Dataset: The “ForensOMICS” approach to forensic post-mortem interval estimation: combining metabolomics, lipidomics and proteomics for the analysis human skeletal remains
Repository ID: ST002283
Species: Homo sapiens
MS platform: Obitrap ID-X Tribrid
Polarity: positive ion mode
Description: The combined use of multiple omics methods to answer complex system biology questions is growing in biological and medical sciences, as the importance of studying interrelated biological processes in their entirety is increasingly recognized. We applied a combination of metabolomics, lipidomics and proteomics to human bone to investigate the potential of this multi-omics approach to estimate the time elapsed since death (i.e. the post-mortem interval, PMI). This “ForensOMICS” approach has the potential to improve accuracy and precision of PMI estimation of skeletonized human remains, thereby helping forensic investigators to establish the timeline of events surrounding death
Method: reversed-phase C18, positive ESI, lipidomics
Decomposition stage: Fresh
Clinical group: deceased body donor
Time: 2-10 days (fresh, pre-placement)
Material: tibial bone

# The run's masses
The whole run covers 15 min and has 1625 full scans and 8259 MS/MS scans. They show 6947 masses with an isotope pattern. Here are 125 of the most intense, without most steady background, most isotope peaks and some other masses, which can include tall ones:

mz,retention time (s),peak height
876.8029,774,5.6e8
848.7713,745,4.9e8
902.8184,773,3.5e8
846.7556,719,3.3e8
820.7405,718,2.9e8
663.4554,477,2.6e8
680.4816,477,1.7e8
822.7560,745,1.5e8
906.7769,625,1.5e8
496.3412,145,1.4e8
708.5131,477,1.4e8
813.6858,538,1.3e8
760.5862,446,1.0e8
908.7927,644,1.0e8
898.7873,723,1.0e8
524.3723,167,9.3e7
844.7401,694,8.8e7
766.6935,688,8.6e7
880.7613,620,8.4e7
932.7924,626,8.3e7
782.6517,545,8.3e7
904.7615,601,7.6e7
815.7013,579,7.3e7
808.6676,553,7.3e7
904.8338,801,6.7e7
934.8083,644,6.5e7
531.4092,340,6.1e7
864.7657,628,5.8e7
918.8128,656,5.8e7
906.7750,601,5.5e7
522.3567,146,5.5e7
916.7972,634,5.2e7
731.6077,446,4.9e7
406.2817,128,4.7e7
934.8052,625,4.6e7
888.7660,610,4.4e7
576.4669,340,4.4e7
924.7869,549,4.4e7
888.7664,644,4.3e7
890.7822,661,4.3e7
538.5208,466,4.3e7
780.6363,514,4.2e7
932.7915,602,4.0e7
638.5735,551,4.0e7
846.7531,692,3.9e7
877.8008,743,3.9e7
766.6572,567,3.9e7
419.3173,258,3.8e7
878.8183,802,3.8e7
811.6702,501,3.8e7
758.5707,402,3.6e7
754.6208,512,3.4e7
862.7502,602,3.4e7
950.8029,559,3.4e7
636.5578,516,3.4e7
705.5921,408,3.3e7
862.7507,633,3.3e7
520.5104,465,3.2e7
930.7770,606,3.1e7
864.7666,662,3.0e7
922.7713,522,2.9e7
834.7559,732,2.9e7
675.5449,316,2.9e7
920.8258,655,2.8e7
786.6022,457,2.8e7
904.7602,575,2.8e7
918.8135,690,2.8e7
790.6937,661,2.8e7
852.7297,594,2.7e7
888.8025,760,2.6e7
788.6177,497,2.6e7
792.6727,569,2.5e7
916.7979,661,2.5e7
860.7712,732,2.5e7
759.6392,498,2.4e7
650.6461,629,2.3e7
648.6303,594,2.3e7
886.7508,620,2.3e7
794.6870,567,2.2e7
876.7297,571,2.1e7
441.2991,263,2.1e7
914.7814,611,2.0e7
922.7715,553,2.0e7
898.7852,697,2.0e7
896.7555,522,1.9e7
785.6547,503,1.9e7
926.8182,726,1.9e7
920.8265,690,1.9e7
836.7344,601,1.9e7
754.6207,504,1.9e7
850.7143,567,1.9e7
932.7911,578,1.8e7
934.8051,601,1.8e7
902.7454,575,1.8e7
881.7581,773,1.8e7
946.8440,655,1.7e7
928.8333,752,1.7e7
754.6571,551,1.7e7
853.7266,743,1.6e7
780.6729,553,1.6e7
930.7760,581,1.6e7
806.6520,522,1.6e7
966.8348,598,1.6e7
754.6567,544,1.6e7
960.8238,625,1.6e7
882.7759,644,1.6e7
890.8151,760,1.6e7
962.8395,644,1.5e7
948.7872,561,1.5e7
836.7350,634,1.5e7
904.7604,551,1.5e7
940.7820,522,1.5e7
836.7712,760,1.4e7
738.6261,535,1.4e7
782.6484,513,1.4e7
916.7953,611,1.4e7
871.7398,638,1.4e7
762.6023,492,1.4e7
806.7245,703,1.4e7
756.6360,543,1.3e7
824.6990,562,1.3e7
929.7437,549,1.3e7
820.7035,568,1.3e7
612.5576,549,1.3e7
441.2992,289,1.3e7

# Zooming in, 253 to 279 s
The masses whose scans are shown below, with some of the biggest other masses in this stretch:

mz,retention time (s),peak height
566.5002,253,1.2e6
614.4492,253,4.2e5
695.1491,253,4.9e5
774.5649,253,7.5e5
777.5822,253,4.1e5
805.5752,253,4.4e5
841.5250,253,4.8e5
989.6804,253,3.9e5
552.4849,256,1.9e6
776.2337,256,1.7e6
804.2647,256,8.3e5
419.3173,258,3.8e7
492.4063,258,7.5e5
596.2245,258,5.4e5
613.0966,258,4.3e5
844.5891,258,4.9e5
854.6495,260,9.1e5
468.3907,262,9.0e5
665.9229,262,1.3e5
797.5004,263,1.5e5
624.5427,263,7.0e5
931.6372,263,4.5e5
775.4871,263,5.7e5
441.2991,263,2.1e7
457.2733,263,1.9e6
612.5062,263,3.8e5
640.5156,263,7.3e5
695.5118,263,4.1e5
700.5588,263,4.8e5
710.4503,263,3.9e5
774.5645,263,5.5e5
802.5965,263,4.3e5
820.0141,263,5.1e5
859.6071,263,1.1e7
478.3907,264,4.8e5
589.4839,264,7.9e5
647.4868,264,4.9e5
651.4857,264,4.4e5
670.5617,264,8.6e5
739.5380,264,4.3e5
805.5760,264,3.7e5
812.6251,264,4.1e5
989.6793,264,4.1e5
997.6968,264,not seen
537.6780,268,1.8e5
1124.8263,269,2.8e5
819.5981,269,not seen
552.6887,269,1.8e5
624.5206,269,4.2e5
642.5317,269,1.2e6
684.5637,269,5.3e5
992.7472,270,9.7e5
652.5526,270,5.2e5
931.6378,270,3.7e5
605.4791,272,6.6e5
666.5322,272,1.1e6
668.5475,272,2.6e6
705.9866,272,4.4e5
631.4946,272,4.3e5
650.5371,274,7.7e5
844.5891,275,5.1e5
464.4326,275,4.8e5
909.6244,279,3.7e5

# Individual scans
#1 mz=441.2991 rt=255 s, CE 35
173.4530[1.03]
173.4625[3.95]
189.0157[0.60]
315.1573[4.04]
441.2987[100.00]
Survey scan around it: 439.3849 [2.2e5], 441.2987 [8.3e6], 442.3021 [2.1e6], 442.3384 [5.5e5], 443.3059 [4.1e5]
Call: Tentatively Diisononyl phthalate, CC(C)CCCCCCOC(=O)c1ccccc1C(=O)OCCCCCCC(C)C or a related isomer (C26H42O4, [M+Na]+).

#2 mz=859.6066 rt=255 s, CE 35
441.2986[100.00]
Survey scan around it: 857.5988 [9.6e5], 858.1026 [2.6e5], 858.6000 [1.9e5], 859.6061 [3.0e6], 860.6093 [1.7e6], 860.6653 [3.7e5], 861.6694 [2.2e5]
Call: Comes out with scan 1, and the two masses fit one molecule, C26H42O4, as [M+Na]+ there and [2M+Na]+ here. So this ion is probably C52H84NaO8+.

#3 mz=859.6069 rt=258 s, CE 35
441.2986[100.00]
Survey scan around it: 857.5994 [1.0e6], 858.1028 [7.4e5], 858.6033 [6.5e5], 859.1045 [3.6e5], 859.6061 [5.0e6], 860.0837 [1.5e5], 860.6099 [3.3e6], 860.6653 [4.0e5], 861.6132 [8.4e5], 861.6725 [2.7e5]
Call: Appears at about the same time as scan 1, and the two masses fit one molecule, C26H42O4, as [M+Na]+ there and [2M+Na]+ here. So this ion is probably C52H84NaO8+.

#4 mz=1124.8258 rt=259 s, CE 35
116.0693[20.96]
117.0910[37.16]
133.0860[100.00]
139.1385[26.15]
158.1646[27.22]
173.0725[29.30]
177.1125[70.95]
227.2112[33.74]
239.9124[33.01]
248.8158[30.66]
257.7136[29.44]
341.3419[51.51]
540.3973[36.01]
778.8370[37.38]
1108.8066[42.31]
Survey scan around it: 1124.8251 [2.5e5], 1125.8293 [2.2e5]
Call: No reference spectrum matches. No formula scored well. Small ions: 158.1646 C8H20N3+, 117.0910 C6H13O2+.

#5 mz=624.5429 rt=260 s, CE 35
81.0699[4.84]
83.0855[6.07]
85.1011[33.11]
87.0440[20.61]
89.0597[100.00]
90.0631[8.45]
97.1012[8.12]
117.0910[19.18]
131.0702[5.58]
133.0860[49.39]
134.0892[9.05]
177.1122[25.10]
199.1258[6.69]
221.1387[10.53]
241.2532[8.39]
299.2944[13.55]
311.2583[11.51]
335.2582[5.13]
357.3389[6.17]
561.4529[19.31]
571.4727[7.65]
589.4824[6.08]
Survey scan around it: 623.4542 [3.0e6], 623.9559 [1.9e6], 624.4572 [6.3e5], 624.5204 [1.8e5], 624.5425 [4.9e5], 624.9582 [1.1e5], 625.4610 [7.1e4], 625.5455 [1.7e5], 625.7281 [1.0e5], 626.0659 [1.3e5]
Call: Likely formula C34H70O8 ([M+NH4]+, ion C34H74NO8+). Estimated probability 0.87. The spectrum may be mixed.
Assigned peaks: 335.2582 = C21H35O3+ | 311.2583 = C19H35O3+ | 299.2944 = C19H39O2+ | 241.2532 = C16H33O+ | 131.0702 = C6H11O3+ | 117.0910 = C6H13O2+ | 97.1012 = C7H13+ | 87.0440 = C4H7O2+ | 85.1011 = C6H13+ | 83.0855 = C6H11+ | 81.0699 = C6H9+

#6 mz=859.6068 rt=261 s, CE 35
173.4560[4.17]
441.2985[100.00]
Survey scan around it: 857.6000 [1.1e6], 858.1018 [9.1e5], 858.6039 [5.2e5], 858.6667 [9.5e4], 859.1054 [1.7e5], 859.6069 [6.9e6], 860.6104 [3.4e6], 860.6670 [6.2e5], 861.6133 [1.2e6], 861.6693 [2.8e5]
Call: Appears at about the same time as scan 1, and together they fit one molecule, C26H42O4, as [M+Na]+ there and [2M+Na]+ here. The ion is then C52H84NaO8+.

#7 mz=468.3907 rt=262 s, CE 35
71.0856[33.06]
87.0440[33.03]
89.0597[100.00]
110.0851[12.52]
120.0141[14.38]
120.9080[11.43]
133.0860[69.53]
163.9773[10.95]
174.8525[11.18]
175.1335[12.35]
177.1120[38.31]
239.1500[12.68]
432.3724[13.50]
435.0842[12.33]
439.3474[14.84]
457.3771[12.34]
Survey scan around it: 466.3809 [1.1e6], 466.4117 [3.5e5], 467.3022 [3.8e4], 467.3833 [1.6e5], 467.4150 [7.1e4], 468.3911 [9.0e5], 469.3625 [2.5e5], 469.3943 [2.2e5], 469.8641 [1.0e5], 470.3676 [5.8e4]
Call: Tentative composition C24H54NO7+. A better scan would help confirm this. Estimated probability 0.70.
Structure candidates for C24H50O7 [M+NH4]+, most likely first: Hexaethylene glycol monododecyl ether, CCCCCCCCCCCCOCCOCCOCCOCCOCCOCCO 0.16 | not listed 0.84
Assigned peaks: 239.1500 = C10H23O6+ | 175.1335 = C9H19O3+ | 87.0440 = C4H7O2+ | 71.0856 = C5H11+

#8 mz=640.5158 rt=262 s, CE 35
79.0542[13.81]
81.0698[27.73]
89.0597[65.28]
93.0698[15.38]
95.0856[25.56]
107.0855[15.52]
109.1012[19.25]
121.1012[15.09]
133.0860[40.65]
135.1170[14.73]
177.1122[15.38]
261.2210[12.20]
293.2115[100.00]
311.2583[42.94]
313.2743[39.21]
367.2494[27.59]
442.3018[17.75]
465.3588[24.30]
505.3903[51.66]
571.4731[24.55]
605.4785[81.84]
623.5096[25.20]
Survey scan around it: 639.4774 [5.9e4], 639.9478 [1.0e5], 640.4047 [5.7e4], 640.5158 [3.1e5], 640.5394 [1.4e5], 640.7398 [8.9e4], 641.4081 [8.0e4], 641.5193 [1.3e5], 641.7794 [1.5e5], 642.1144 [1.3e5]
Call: Tentative composition C37H70NO7+. Estimated probability 0.88. The spectrum may be mixed.
Assigned peaks: 623.5096 = C37H69NO6+• | 605.4785 = C37H65O6+ loss of H2O + NH3 | 465.3588 = C28H49O5+ | 367.2494 = C21H35O5+ | 313.2743 = C19H37O3+ | 311.2583 = C19H35O3+ | 293.2115 = C18H29O3+ | 261.2210 = C18H29O+ | 135.1170 = C10H15+ | 121.1012 = C9H13+ | 109.1012 = C8H13+ | 107.0855 = C8H11+ | 95.0856 = C7H11+ | 93.0698 = C7H9+ | 81.0698 = C6H9+ | 79.0542 = C6H7+

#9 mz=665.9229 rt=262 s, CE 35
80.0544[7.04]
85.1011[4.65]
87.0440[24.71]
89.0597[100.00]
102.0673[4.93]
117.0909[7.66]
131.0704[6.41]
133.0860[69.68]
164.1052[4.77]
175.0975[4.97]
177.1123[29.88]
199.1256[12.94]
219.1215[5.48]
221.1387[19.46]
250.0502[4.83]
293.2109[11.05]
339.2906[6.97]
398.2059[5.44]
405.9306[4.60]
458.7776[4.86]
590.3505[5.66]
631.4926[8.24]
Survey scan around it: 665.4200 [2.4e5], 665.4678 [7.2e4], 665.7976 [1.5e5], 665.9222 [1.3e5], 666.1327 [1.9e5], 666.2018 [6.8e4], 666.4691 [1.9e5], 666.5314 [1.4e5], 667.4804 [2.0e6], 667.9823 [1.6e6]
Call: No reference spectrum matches. No formula scored well. Small ions: 131.0704 C6H11O3+, 117.0909 C6H13O2+, 89.0597 C4H9O2+, 87.0440 C4H7O2+. Possible markers: 89.0597 (polyethylene glycol unit). The spectrum may be mixed.

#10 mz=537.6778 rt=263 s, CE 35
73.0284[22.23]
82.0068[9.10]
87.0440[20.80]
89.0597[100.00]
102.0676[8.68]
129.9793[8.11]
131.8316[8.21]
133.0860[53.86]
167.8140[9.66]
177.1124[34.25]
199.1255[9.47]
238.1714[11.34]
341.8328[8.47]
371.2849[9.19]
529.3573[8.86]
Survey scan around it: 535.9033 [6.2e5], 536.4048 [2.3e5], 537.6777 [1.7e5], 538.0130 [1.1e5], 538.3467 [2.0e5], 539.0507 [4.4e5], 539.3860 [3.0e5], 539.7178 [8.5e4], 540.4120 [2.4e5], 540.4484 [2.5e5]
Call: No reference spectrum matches. No formula scored well. Small ions: 89.0597 C4H9O2+, 87.0440 C4H7O2+, 73.0284 C3H5O2+. Possible markers: 89.0597 (polyethylene glycol unit).

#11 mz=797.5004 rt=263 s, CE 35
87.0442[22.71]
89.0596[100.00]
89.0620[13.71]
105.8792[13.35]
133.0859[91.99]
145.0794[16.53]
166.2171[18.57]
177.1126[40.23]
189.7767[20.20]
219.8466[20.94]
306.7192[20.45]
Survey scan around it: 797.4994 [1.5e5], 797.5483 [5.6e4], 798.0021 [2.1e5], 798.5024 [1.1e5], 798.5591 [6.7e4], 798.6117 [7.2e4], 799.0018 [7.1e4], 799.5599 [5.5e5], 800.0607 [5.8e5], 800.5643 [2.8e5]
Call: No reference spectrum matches. No formula scored well. Small ions: 89.0596 C4H9O2+, 87.0442 C4H7O2+. Possible markers: 89.0596 (polyethylene glycol unit). The spectrum may be mixed.

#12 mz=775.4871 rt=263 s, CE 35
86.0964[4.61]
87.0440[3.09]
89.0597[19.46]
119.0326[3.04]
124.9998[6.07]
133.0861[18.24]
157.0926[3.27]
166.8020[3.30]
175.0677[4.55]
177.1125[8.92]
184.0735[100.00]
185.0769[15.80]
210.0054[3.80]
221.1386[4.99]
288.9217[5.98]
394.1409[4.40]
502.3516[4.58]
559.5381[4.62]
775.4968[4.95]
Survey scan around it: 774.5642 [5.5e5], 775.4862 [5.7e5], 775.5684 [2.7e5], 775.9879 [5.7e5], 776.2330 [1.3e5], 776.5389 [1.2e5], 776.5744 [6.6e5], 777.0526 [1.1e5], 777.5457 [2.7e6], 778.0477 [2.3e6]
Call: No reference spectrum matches. No formula scored well. Small ions: 89.0597 C4H9O2+. Possible markers: 89.0597 (polyethylene glycol unit). The spectrum may be mixed.

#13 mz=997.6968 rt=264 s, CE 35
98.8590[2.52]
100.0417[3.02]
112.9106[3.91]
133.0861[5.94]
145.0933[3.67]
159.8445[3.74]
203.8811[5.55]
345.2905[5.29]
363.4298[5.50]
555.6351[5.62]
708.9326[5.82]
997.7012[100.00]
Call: Tentative composition C57H98NaO12+. This ion alone may not settle the call.

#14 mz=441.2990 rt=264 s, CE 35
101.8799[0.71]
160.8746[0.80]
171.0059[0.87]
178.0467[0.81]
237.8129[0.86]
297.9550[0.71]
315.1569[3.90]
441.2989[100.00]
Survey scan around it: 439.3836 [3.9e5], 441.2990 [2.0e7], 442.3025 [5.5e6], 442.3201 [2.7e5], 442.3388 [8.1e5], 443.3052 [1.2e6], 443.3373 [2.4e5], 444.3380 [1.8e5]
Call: Likely formula C26H42O4 ([M+Na]+, ion C26H42NaO4+). Estimated probability 0.70.
Structure candidates for C26H42O4 [M+Na]+, most likely first: Diisononyl phthalate, CC(C)CCCCCCOC(=O)c1ccccc1C(=O)OCCCCCCC(C)C 0.48 | Bis(3,5,5-trimethylhexyl) phthalate, CC(CCOC(=O)c1ccccc1C(=O)OCCC(C)CC(C)(C)C)CC(C)(C)C 0.06 | bis(2-ethylheptyl) benzene-1,2-dicarboxylate, CCCCCC(CC)COC(=O)c1ccccc1C(=O)OCC(CC)CCCCC 0.04 | not listed 0.42
Assigned peaks: 441.2989 = C26H42NaO4+ (precursor) | 315.1569 = C17H24NaO4+

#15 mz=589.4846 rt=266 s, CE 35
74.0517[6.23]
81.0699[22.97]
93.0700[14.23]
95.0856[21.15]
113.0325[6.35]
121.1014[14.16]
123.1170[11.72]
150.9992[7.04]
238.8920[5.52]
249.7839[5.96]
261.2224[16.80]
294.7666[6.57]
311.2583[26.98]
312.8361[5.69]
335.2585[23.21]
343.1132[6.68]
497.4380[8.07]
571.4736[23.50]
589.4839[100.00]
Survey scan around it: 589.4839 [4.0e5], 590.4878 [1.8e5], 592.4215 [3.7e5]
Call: Composition C37H65O5+; not identified further. Estimated probability 0.95. Likely class: Glycerolipids.
Assigned peaks: 589.4839 = C37H65O5+ (precursor) | 571.4736 = C37H63O4+ loss of H2O | 335.2585 = C21H35O3+ | 311.2583 = C19H35O3+ | 261.2224 = C18H29O+ | 123.1170 = C9H15+ | 121.1014 = C9H13+ | 95.0856 = C7H11+ | 93.0700 = C7H9+ | 81.0699 = C6H9+

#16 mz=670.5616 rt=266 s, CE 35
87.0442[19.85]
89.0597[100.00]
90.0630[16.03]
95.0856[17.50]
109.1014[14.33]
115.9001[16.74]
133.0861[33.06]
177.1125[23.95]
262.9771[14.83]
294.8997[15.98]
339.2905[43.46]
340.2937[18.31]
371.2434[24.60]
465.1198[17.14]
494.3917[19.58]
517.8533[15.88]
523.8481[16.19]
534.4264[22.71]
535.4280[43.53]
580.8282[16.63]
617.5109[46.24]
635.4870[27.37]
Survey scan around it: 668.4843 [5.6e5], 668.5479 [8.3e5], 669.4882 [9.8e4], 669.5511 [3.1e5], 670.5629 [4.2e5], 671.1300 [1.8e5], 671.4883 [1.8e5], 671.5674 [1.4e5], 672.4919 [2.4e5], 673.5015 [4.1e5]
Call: Tentative composition C39H76NO7+.

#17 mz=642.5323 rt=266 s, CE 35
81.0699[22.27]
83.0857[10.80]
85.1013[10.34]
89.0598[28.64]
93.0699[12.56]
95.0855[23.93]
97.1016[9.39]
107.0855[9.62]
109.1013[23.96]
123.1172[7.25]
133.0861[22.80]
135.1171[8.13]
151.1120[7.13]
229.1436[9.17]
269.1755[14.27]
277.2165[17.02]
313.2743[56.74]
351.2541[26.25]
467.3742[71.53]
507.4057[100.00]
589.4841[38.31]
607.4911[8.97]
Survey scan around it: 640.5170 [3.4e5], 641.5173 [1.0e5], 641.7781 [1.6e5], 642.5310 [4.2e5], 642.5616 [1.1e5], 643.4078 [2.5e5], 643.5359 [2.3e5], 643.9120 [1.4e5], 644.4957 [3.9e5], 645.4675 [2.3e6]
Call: Tentative composition C37H72NO7+. Estimated probability 0.69.
Assigned peaks: 607.4911 = C37H67O6+ loss of H2O + NH3 | 589.4841 = C37H65O5+ loss of 2 H2O + NH3 | 467.3742 = C28H51O5+ | 351.2541 = C21H35O4+ | 313.2743 = C19H37O3+ | 277.2165 = C18H29O2+ | 269.1755 = C15H25O4+ | 229.1436 = C12H21O4+ | 151.1120 = C10H15O+ | 135.1171 = C10H15+ | 123.1172 = C9H15+ | 109.1013 = C8H13+ | 107.0855 = C8H11+ | 97.1016 = C7H13+ | 95.0855 = C7H11+ | 93.0699 = C7H9+ | 85.1013 = C6H13+ | 83.0857 = C6H11+ | 81.0699 = C6H9+

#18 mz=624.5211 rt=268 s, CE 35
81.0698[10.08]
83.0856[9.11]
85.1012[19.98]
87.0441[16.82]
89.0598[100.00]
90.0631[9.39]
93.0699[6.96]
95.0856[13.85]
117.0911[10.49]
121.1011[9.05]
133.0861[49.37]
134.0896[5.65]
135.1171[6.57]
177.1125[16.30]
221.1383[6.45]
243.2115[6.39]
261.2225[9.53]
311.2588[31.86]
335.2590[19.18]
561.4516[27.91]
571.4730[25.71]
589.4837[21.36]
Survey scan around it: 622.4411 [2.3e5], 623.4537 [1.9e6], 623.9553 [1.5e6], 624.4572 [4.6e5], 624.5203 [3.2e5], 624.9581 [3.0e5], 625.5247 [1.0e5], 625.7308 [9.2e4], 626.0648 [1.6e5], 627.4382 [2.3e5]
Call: Tentative composition C37H70NO6+. The spectrum may be mixed.
Assigned peaks: 589.4837 = C37H65O5+ loss of H2O + NH3 | 571.4730 = C37H63O4+ loss of 2 H2O + NH3 | 561.4516 = C35H61O5+ | 335.2590 = C21H35O3+ | 311.2588 = C19H35O3+ | 261.2225 = C18H29O+ | 243.2115 = C18H27+ | 135.1171 = C10H15+ | 121.1011 = C9H13+ | 117.0911 = C6H13O2+ | 95.0856 = C7H11+ | 93.0699 = C7H9+ | 87.0441 = C4H7O2+ | 85.1012 = C6H13+ | 83.0856 = C6H11+ | 81.0698 = C6H9+

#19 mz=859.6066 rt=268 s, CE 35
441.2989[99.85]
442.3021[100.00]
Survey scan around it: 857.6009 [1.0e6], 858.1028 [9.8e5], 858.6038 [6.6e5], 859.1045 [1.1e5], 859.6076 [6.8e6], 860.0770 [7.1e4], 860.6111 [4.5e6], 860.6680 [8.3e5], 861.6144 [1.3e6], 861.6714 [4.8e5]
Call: This mass peaks at the same time as that of scan 1, and together they fit one molecule, C26H42O4, as [M+Na]+ there and [2M+Na]+ here. The ion is then C52H84NaO8+.

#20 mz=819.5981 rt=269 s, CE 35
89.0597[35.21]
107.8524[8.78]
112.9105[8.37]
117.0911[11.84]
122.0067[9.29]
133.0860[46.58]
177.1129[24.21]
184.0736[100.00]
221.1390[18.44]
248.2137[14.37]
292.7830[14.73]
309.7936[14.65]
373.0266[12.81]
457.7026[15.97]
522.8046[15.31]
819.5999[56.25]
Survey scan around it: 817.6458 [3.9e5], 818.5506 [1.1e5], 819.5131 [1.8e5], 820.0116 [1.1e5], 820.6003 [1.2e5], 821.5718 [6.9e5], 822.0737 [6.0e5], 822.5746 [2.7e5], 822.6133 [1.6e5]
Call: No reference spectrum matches. No formula scored well. Small ions: 117.0911 C6H13O2+, 89.0597 C4H9O2+. Possible markers: 89.0597 (polyethylene glycol unit).

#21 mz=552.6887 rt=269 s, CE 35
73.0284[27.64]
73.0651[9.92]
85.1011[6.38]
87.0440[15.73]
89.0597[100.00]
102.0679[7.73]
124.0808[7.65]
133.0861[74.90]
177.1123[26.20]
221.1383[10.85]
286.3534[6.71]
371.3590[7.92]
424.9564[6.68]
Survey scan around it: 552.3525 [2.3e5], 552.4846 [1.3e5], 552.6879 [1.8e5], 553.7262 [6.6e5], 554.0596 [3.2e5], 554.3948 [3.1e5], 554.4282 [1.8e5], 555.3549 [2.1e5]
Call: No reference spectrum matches. No formula scored well. Small ions: 89.0597 C4H9O2+, 87.0440 C4H7O2+, 85.1011 C6H13+, 73.0651 C4H9O+, 73.0284 C3H5O2+. Possible markers: 89.0597 (polyethylene glycol unit). The spectrum may be mixed.

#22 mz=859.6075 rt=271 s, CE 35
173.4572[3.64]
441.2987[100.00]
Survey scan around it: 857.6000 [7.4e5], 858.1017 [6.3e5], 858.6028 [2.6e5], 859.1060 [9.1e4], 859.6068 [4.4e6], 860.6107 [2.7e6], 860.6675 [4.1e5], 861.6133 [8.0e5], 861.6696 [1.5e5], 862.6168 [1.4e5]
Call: This mass peaks at the same time as that of scan 1, and together they fit one molecule, C26H42O4, as [M+Na]+ there and [2M+Na]+ here. The ion is then C52H84NaO8+.

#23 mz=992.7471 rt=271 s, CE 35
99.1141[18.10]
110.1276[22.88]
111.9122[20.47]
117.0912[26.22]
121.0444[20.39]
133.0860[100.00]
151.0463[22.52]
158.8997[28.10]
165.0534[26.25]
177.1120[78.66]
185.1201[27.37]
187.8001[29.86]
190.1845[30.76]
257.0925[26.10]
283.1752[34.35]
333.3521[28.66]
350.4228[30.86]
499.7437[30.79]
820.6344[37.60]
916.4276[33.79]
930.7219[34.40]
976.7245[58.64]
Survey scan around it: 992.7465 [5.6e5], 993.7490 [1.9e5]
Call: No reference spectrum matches. No formula scored well. Small ions: 117.0912 C6H13O2+.

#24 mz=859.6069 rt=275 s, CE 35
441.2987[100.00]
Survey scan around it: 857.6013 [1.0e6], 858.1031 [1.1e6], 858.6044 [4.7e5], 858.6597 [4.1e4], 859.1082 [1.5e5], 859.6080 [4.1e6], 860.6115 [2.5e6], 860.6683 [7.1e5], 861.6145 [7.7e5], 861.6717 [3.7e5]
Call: This mass peaks at the same time as that of scan 1, and the two masses fit one molecule, C26H42O4, as [M+Na]+ there and [2M+Na]+ here. That would make the ion C52H84NaO8+.

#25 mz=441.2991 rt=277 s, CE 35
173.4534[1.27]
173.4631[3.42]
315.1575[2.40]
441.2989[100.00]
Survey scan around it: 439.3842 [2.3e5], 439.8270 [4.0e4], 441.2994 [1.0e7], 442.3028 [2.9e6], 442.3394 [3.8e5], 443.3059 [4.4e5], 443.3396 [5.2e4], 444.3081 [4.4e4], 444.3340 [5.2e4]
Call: Composition C26H42NaO4+; not identified further. A better scan would help confirm this.

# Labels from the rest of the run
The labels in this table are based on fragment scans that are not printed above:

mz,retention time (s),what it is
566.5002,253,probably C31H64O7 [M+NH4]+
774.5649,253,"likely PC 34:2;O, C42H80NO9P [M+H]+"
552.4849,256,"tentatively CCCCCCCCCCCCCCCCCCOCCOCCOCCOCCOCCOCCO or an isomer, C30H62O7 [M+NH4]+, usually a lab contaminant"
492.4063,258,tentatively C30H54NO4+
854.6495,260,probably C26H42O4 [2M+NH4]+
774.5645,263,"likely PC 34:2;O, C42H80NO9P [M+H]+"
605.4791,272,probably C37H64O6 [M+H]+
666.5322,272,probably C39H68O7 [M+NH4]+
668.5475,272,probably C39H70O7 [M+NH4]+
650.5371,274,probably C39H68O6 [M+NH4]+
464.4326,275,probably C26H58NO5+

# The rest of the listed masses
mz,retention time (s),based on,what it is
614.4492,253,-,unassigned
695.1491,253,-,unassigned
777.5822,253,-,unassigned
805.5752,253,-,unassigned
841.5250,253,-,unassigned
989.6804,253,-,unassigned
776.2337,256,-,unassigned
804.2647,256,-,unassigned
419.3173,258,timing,"probably [M+H]+ of the molecule that gives 441.2991 (tentatively Diisononyl phthalate or an isomer), usually a lab contaminant"
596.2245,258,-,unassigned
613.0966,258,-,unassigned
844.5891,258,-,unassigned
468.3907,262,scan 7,tentatively C24H54NO7+
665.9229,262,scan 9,unassigned
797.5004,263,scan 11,unassigned
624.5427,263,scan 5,probably C34H70O8 [M+NH4]+ (the spectrum may be mixed)
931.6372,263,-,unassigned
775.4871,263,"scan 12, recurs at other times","unassigned (perhaps background, or a peak's tail)"
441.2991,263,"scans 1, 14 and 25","tentatively Diisononyl phthalate or an isomer, C26H42O4 [M+Na]+, usually a lab contaminant"
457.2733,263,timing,"probably [M+K]+ of the molecule that gives 441.2991 (tentatively Diisononyl phthalate or an isomer), usually a lab contaminant"
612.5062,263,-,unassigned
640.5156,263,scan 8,tentatively C37H70NO7+ (the spectrum may be mixed)
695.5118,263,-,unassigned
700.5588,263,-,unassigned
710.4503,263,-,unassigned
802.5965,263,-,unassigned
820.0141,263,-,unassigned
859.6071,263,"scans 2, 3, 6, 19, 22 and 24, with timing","probably [2M+Na]+ of the molecule that gives 441.2991 (tentatively Diisononyl phthalate or an isomer), usually a lab contaminant"
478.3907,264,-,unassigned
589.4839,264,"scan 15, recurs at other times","C37H65O5+ (perhaps background, or a peak's tail)"
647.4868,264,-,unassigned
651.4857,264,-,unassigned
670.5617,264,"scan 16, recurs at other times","tentatively C39H76NO7+ (perhaps background, or a peak's tail)"
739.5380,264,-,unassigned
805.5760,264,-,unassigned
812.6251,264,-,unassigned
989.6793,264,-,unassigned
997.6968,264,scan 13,"tentatively C57H98NaO12+ (not in the survey scan, so doubtful)"
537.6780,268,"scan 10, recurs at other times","unassigned (perhaps background, or a peak's tail)"
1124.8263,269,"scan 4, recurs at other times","unassigned (perhaps background, or a peak's tail)"
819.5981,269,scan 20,unassigned
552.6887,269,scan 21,unassigned
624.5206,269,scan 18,tentatively C37H70NO6+ (the spectrum may be mixed)
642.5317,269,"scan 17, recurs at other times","tentatively C37H72NO7+ (perhaps background, or a peak's tail)"
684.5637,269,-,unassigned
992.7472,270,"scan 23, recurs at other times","unassigned (perhaps background, or a peak's tail)"
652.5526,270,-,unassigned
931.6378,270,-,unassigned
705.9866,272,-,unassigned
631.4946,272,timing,probably [M+H-H2O]+ of the molecule that gives 666.5322 (C39H68O7)
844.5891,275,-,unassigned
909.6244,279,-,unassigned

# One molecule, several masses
- At 263 s, 4 masses probably come from one molecule, tentatively Diisononyl phthalate or an isomer (C26H42O4), usually a lab contaminant: 441.2991 [M+Na]+, 419.3173 [M+H]+, 457.2733 [M+K]+ and 859.6071 [2M+Na]+.
- At 272 s, 2 masses probably come from one molecule, C39H68O7: 666.5322 [M+NH4]+ and 631.4946 [M+H-H2O]+.